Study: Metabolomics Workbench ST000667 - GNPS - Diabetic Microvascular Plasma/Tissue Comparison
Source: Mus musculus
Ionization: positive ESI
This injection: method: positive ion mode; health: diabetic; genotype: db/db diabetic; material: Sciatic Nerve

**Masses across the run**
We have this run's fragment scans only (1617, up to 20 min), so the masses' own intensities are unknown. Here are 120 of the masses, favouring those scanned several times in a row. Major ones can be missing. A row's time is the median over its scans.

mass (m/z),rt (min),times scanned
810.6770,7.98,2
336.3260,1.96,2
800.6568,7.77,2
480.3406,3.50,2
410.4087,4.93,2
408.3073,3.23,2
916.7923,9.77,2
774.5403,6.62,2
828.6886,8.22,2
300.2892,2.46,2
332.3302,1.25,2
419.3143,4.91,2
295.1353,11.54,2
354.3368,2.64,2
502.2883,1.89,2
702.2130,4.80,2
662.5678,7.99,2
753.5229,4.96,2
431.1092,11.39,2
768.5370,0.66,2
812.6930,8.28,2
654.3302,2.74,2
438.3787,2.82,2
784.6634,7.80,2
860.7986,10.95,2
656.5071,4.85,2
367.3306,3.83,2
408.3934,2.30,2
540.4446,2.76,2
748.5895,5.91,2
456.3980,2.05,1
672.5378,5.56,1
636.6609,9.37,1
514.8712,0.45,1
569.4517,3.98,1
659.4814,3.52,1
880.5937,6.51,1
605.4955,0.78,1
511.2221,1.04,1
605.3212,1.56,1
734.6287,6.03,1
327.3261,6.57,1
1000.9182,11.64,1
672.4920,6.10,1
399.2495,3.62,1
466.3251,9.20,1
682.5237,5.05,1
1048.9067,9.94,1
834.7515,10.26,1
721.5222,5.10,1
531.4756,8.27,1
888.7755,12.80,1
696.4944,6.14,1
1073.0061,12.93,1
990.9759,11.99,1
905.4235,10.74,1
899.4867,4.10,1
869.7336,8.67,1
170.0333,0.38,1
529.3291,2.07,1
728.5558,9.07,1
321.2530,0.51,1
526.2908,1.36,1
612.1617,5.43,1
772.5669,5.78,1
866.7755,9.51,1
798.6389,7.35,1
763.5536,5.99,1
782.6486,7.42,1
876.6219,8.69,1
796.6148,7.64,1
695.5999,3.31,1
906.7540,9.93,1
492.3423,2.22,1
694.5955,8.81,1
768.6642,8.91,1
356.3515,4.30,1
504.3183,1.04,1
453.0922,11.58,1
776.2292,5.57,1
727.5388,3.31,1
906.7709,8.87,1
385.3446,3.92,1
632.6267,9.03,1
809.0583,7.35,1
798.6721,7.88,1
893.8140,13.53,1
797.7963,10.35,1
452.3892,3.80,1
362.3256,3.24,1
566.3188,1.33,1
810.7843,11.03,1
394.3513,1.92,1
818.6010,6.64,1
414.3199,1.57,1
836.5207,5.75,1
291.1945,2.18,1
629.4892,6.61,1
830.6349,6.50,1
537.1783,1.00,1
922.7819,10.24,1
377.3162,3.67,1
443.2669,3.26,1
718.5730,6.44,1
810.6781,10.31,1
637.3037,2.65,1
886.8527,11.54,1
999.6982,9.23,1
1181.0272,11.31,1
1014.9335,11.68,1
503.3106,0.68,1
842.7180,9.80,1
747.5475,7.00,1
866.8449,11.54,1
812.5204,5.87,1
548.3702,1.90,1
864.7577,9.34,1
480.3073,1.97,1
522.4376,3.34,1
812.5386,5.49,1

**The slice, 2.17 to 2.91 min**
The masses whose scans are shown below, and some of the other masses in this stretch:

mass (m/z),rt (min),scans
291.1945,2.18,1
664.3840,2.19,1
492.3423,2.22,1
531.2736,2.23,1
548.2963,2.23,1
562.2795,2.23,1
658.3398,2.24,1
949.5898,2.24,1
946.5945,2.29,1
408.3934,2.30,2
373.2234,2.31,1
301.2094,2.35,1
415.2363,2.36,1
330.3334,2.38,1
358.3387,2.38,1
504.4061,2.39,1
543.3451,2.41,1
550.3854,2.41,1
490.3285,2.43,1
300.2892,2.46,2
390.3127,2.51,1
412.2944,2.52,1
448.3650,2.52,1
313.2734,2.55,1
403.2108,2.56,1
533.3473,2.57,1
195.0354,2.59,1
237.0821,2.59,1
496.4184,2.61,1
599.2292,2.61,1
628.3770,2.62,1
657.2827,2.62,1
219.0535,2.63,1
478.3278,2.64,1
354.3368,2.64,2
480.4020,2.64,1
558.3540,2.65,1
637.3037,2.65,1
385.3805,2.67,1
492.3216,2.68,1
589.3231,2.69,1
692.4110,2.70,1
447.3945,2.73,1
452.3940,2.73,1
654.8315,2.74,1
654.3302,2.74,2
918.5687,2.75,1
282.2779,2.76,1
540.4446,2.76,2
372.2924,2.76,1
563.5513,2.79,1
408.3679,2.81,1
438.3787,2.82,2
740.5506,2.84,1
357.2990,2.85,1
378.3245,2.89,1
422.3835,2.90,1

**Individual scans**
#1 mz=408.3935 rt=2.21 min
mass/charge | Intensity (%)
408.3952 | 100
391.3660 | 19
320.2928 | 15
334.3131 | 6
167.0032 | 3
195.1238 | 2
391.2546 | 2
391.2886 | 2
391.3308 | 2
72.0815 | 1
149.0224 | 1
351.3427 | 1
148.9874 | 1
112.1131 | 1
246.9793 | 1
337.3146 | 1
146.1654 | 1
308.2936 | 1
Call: Probably FA 18:2 amide of spermidine, C25H49N3O, as [M+H]+. (p = 0.84).
Peak assignments: 408.3952: precursor; 391.3660: C25H47N2O+ (NH3 lost); 334.3131: C22H40NO+ (C3H10N2 lost); 320.2928: C21H38NO+ (C4H12N2 lost); 308.2936: C20H38NO+; 146.1654: C7H20N3+; 112.1131: C7H14N+; 72.0815: C4H10N+

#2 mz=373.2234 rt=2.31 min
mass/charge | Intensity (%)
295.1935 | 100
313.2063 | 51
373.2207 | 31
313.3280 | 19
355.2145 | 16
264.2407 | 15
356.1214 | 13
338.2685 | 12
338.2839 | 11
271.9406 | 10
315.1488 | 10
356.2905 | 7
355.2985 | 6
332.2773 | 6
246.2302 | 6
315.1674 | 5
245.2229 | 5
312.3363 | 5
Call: Mass differences fit H2O to 355.2145, C2H4O2 to 313.2063. Candidate ion formulas, none certain: C19H34ClN2O3+ 0.08. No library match.

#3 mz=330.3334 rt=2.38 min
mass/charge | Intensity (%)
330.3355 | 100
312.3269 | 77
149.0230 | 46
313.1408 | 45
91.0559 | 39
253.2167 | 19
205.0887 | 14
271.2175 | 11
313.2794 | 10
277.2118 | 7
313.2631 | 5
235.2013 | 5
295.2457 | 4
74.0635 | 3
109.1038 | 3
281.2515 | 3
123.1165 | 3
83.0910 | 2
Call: Tentative composition C20H44NO2+.

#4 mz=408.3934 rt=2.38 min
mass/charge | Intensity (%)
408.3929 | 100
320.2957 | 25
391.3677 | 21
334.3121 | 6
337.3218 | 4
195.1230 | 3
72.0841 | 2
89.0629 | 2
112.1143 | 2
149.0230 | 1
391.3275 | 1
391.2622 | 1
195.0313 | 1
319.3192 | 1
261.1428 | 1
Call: Probably FA 18:2 amide of spermidine, C25H49N3O, as [M+H]+. (p = 0.85).
Peak assignments: 408.3929: precursor; 391.3677: C25H47N2O+ (NH3 lost); 337.3218: C21H41N2O+ (C4H9N lost); 334.3121: C22H40NO+ (C3H10N2 lost); 320.2957: C21H38NO+ (C4H12N2 lost)

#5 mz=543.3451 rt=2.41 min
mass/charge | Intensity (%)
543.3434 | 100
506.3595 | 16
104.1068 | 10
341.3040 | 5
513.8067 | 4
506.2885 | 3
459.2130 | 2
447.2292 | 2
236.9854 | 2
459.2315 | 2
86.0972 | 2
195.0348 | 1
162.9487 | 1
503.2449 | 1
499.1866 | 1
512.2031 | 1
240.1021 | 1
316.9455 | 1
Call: Low-mass fragments fit 104.1068 C5H14NO+, 86.0972 C5H12N+. Possible markers: 104.1068 (choline). No formula scored well. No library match.

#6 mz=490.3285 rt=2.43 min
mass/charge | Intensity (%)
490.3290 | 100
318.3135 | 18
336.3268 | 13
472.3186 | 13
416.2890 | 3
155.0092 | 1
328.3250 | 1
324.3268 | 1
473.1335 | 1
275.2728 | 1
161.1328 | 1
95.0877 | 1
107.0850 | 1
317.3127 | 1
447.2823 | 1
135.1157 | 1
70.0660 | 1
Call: Mass differences fit H2O to 472.3186. Candidate ion formulas, none certain: C27H44N3O5+ 0.10; C23H50NNaO6P+ 0.09. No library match.

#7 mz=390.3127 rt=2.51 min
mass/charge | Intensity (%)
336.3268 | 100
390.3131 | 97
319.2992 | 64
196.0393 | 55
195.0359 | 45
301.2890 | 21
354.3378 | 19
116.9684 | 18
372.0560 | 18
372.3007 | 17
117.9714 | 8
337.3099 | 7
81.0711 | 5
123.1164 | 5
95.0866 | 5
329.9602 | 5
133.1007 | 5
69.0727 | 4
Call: Mass differences fit HCl to 354.3378. Low-mass fragments fit 95.0866 C7H11+, 81.0711 C6H9+. No formula scored well. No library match.

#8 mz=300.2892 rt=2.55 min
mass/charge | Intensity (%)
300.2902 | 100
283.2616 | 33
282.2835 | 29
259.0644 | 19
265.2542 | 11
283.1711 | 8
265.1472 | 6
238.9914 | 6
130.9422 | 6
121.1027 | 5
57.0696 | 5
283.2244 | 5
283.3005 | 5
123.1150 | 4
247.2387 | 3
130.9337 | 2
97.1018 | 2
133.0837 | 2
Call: The ion is C18H38NO2+.

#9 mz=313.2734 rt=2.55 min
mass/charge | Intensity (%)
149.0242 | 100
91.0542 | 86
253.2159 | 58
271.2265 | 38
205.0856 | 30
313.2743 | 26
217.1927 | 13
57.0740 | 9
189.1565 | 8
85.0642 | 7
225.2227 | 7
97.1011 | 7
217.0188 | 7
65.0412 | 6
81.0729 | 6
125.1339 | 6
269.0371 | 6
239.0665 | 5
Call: Low-mass fragments fit 125.1339 C9H17+, 97.1011 C7H13+, 91.0542 C7H7+. Possible markers: 91.0542 (benzyl or tropylium). No formula scored well. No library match.

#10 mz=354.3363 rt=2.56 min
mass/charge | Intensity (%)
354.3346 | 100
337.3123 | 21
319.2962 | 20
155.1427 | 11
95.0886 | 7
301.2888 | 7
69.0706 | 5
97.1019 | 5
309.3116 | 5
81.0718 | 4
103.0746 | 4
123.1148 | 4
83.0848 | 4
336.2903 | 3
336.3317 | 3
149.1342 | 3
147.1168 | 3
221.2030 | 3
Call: The ion is C22H44NO2+. This scan alone may not settle the call.

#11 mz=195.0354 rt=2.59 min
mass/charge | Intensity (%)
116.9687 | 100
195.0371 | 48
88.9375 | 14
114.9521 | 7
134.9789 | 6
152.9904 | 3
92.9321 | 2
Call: Likely inorganic or metal-containing ion. (p = 0.80)

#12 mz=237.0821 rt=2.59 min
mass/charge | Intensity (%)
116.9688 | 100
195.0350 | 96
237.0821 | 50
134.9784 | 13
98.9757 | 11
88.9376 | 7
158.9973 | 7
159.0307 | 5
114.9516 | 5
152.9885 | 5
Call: Likely inorganic or metal-containing ion. (p = 0.93)

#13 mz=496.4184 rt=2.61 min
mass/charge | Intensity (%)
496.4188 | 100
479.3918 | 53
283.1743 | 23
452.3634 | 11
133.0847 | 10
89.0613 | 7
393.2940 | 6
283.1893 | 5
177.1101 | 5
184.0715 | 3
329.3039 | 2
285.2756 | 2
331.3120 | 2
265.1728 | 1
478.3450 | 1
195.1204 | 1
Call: C26H58NO7+; most likely C26H54O7 as [M+NH4]+. No structure assigned. This scan alone may not settle the call. (p = 0.91).
Candidates for C26H54O7 [M+NH4]+, with the chance of each: 3,6,9,12,15,18-Hexaoxadotriacontan-1-ol, CCCCCCCCCCCCCCOCCOCCOCCOCCOCCOCCO (0.43); CCCCCCCCCCCCC(C)OCCOCCOCCOCCOCCOCCO (in silico) (0.05); other (0.52)
Peak assignments: 496.4188: precursor; 479.3918: C26H55O7+ (NH3 lost); 283.1743: C12H27O7+

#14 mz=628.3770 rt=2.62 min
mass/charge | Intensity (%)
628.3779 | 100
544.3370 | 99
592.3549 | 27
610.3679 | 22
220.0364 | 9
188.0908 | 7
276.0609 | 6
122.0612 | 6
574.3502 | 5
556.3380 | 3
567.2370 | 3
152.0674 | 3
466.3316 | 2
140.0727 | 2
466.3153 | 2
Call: Mass differences fit H2O to 610.3679. Low-mass fragments fit 122.0612 C7H8NO+. Candidate ion formulas, none certain: C31H54N3O10+ 0.31. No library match.

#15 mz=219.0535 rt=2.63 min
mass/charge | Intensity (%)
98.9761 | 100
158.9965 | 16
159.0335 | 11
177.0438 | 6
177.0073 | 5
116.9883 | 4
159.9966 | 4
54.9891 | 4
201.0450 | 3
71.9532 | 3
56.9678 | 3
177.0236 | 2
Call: Likely metal adduct ion. (p = 0.60)

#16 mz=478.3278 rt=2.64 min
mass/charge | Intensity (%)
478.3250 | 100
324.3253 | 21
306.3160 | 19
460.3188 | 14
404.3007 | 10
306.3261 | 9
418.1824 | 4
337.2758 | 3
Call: Mass differences fit H2O to 460.3188. Candidate ion formulas, none certain: C24H49NO6P+ 0.81. Top candidate: [M+H]+ of C24H48NO6P. Under C24H49NO6P+: fragments: 460.3188 C24H47NO5P+, 337.2758 C21H37O3+, 324.3253 C21H42NO+, 306.3160 C21H40N+. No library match.

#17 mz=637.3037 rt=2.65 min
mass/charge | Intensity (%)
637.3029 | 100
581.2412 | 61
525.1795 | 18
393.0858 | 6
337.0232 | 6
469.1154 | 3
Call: Tentative composition C33H51O8P2+. This ion alone may not settle the call. (p = 0.69).
Peak assignments: 637.3029: precursor; 581.2412: C29H43O8P2+ (C4H8 lost); 525.1795: C25H35O8P2+; 469.1154: C21H27O8P2+; 393.0858: C15H23O8P2+

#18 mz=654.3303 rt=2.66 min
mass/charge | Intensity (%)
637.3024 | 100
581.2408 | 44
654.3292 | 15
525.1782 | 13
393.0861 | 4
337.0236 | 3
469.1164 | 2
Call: Tentative composition C33H54NO8P2+. (p = 0.51).
Candidates for C33H50O8P2 [M+NH4]+, with the chance of each: CC(C)(C)c1ccc(OP2(=O)OCC3(CO2)COP(=O)(Oc2ccc(C(C)(C)C)cc2C(C)(C)C)OC3)c(C(C)(C)C)c1 (0.38); other (0.62)
Peak assignments: 654.3292: precursor; 637.3024: C33H51O8P2+ (NH3 lost); 581.2408: C29H43O8P2+ (C4H11N lost); 525.1782: C25H35O8P2+

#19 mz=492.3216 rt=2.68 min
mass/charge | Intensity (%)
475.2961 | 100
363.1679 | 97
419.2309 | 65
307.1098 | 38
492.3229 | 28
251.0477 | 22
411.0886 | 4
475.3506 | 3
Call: Mass differences fit NH3 to 475.2961. Candidate ion formulas, none certain: C30H42N3O3+ 0.28. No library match.

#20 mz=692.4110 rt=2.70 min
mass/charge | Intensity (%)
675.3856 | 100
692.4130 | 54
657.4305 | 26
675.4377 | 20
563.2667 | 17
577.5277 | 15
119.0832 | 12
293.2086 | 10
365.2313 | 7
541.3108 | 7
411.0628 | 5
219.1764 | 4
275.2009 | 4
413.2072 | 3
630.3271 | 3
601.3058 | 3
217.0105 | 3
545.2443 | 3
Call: Mass differences fit NH3 to 675.3856. Candidate ion formulas, none certain: C39H59NNaO8+ 0.09. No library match.

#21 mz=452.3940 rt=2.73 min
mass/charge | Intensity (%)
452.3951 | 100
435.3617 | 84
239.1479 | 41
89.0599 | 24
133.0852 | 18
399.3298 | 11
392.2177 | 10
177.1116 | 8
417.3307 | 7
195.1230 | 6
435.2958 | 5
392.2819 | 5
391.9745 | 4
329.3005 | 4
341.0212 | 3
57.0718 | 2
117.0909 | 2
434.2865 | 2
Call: The ion is C24H54NO6+. This scan alone may not settle the call.

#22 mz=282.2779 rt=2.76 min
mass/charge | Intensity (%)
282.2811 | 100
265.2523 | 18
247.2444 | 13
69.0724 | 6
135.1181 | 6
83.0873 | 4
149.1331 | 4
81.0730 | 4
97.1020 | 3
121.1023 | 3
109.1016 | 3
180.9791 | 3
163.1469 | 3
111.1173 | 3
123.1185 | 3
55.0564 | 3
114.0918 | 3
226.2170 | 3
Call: C18H36NO+; most likely C18H35NO as [M+H]+. No structure assigned. (p = 0.90). Class: Fatty Acyls.
Peak assignments: 282.2811: precursor; 265.2523: C18H33O+ (NH3 lost); 247.2444: C18H31+ (H2O + NH3 lost); 226.2170: C14H28NO+ (C4H8 lost); 149.1331: C11H17+; 135.1181: C10H15+; 121.1023: C9H13+; 114.0918: C6H12NO+; 111.1173: C8H15+; 109.1016: C8H13+; 97.1020: C7H13+

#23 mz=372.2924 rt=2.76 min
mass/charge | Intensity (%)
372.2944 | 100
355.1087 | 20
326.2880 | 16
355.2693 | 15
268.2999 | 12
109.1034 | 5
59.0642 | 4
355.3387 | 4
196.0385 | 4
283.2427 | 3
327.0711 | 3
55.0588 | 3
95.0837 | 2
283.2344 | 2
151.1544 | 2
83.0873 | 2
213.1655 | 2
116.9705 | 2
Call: Mass differences fit NH3 to 355.2693, CH2O2 to 326.2880. No formula scored well. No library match.

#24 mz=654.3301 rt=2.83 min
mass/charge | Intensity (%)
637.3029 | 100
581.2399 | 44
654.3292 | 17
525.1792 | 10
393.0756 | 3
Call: Tentatively CC(C)(C)c1ccc(OP2(=O)OCC3(CO2)COP(=O)(Oc2ccc(C(C)(C)C)cc2C(C)(C)C)OC3)c(C(C)(C)C)c1 (C33H50O8P2, [M+NH4]+). (p = 0.51).
Candidates for C33H50O8P2 [M+NH4]+, with the chance of each: CC(C)(C)c1ccc(OP2(=O)OCC3(CO2)COP(=O)(Oc2ccc(C(C)(C)C)cc2C(C)(C)C)OC3)c(C(C)(C)C)c1 (0.51); other (0.49)
Peak assignments: 654.3292: precursor; 637.3029: C33H51O8P2+ (NH3 lost); 581.2399: C29H43O8P2+ (C4H11N lost); 525.1792: C25H35O8P2+

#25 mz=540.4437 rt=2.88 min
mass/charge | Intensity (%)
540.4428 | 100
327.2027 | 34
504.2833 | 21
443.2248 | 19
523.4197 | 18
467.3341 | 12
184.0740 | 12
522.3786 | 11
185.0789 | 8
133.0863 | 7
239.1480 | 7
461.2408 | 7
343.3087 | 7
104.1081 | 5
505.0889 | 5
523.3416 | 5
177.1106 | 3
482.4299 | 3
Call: Mass differences fit NH3 to 523.4197. Low-mass fragments fit 104.1081 C5H14NO+. No formula scored well. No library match.

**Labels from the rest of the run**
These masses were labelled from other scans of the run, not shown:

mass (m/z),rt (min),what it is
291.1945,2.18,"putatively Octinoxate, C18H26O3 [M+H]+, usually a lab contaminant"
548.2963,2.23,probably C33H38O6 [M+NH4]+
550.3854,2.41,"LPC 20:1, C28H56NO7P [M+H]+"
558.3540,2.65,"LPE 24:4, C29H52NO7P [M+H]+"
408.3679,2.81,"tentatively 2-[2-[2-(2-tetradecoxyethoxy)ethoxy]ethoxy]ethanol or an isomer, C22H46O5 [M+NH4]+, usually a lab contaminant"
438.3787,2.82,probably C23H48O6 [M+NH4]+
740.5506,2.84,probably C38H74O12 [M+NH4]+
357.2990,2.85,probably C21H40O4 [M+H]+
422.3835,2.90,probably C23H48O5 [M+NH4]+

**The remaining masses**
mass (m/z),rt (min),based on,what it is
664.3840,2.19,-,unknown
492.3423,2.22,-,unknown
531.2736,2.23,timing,probably [M+H]+ of the molecule that gives 548.2963 (C33H38O6)
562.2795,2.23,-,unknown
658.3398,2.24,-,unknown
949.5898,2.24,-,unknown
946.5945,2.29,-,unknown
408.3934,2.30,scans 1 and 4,"likely FA 18:2 amide of spermidine, C25H49N3O [M+H]+"
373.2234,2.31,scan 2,unknown
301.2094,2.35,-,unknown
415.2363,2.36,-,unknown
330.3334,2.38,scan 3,tentatively C20H44NO2+
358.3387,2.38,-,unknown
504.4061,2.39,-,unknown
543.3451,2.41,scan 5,unknown
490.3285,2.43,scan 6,unknown
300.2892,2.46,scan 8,probably C18H38NO2+
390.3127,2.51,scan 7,unknown
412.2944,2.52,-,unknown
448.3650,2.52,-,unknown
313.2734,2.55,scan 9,unknown
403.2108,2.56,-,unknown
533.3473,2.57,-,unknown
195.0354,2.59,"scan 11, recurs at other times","probably an inorganic or metal-containing ion (perhaps background, or a peak's tail)"
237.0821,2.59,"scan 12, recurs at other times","probably an inorganic or metal-containing ion (perhaps background, or a peak's tail)"
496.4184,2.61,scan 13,probably C26H54O7 [M+NH4]+
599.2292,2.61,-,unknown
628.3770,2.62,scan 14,unknown
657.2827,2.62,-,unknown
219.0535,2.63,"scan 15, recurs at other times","probably a metal adduct ion (perhaps background, or a peak's tail)"
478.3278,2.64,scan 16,unknown
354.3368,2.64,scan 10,probably C22H44NO2+
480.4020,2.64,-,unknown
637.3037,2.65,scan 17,tentatively C33H51O8P2+
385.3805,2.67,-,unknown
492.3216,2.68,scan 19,unknown
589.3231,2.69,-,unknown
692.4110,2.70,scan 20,unknown
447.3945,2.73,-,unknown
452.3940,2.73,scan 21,probably C24H54NO6+
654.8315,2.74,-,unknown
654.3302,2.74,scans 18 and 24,"tentatively CC(C)(C)c1ccc(OP2(=O)OCC3(CO2)COP(=O)(Oc2ccc(C(C)(C)C)cc2C(C)(C)C)OC3)c(C(C)(C)C)c1, C33H50O8P2 [M+NH4]+, usually a lab contaminant"
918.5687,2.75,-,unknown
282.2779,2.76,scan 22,probably C18H35NO [M+H]+
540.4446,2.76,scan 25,unknown
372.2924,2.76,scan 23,unknown
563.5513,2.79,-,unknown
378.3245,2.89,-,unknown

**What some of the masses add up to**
- At 2.23 min, 2 masses probably come from one molecule, C33H38O6: 548.2963 [M+NH4]+ and 531.2736 [M+H]+.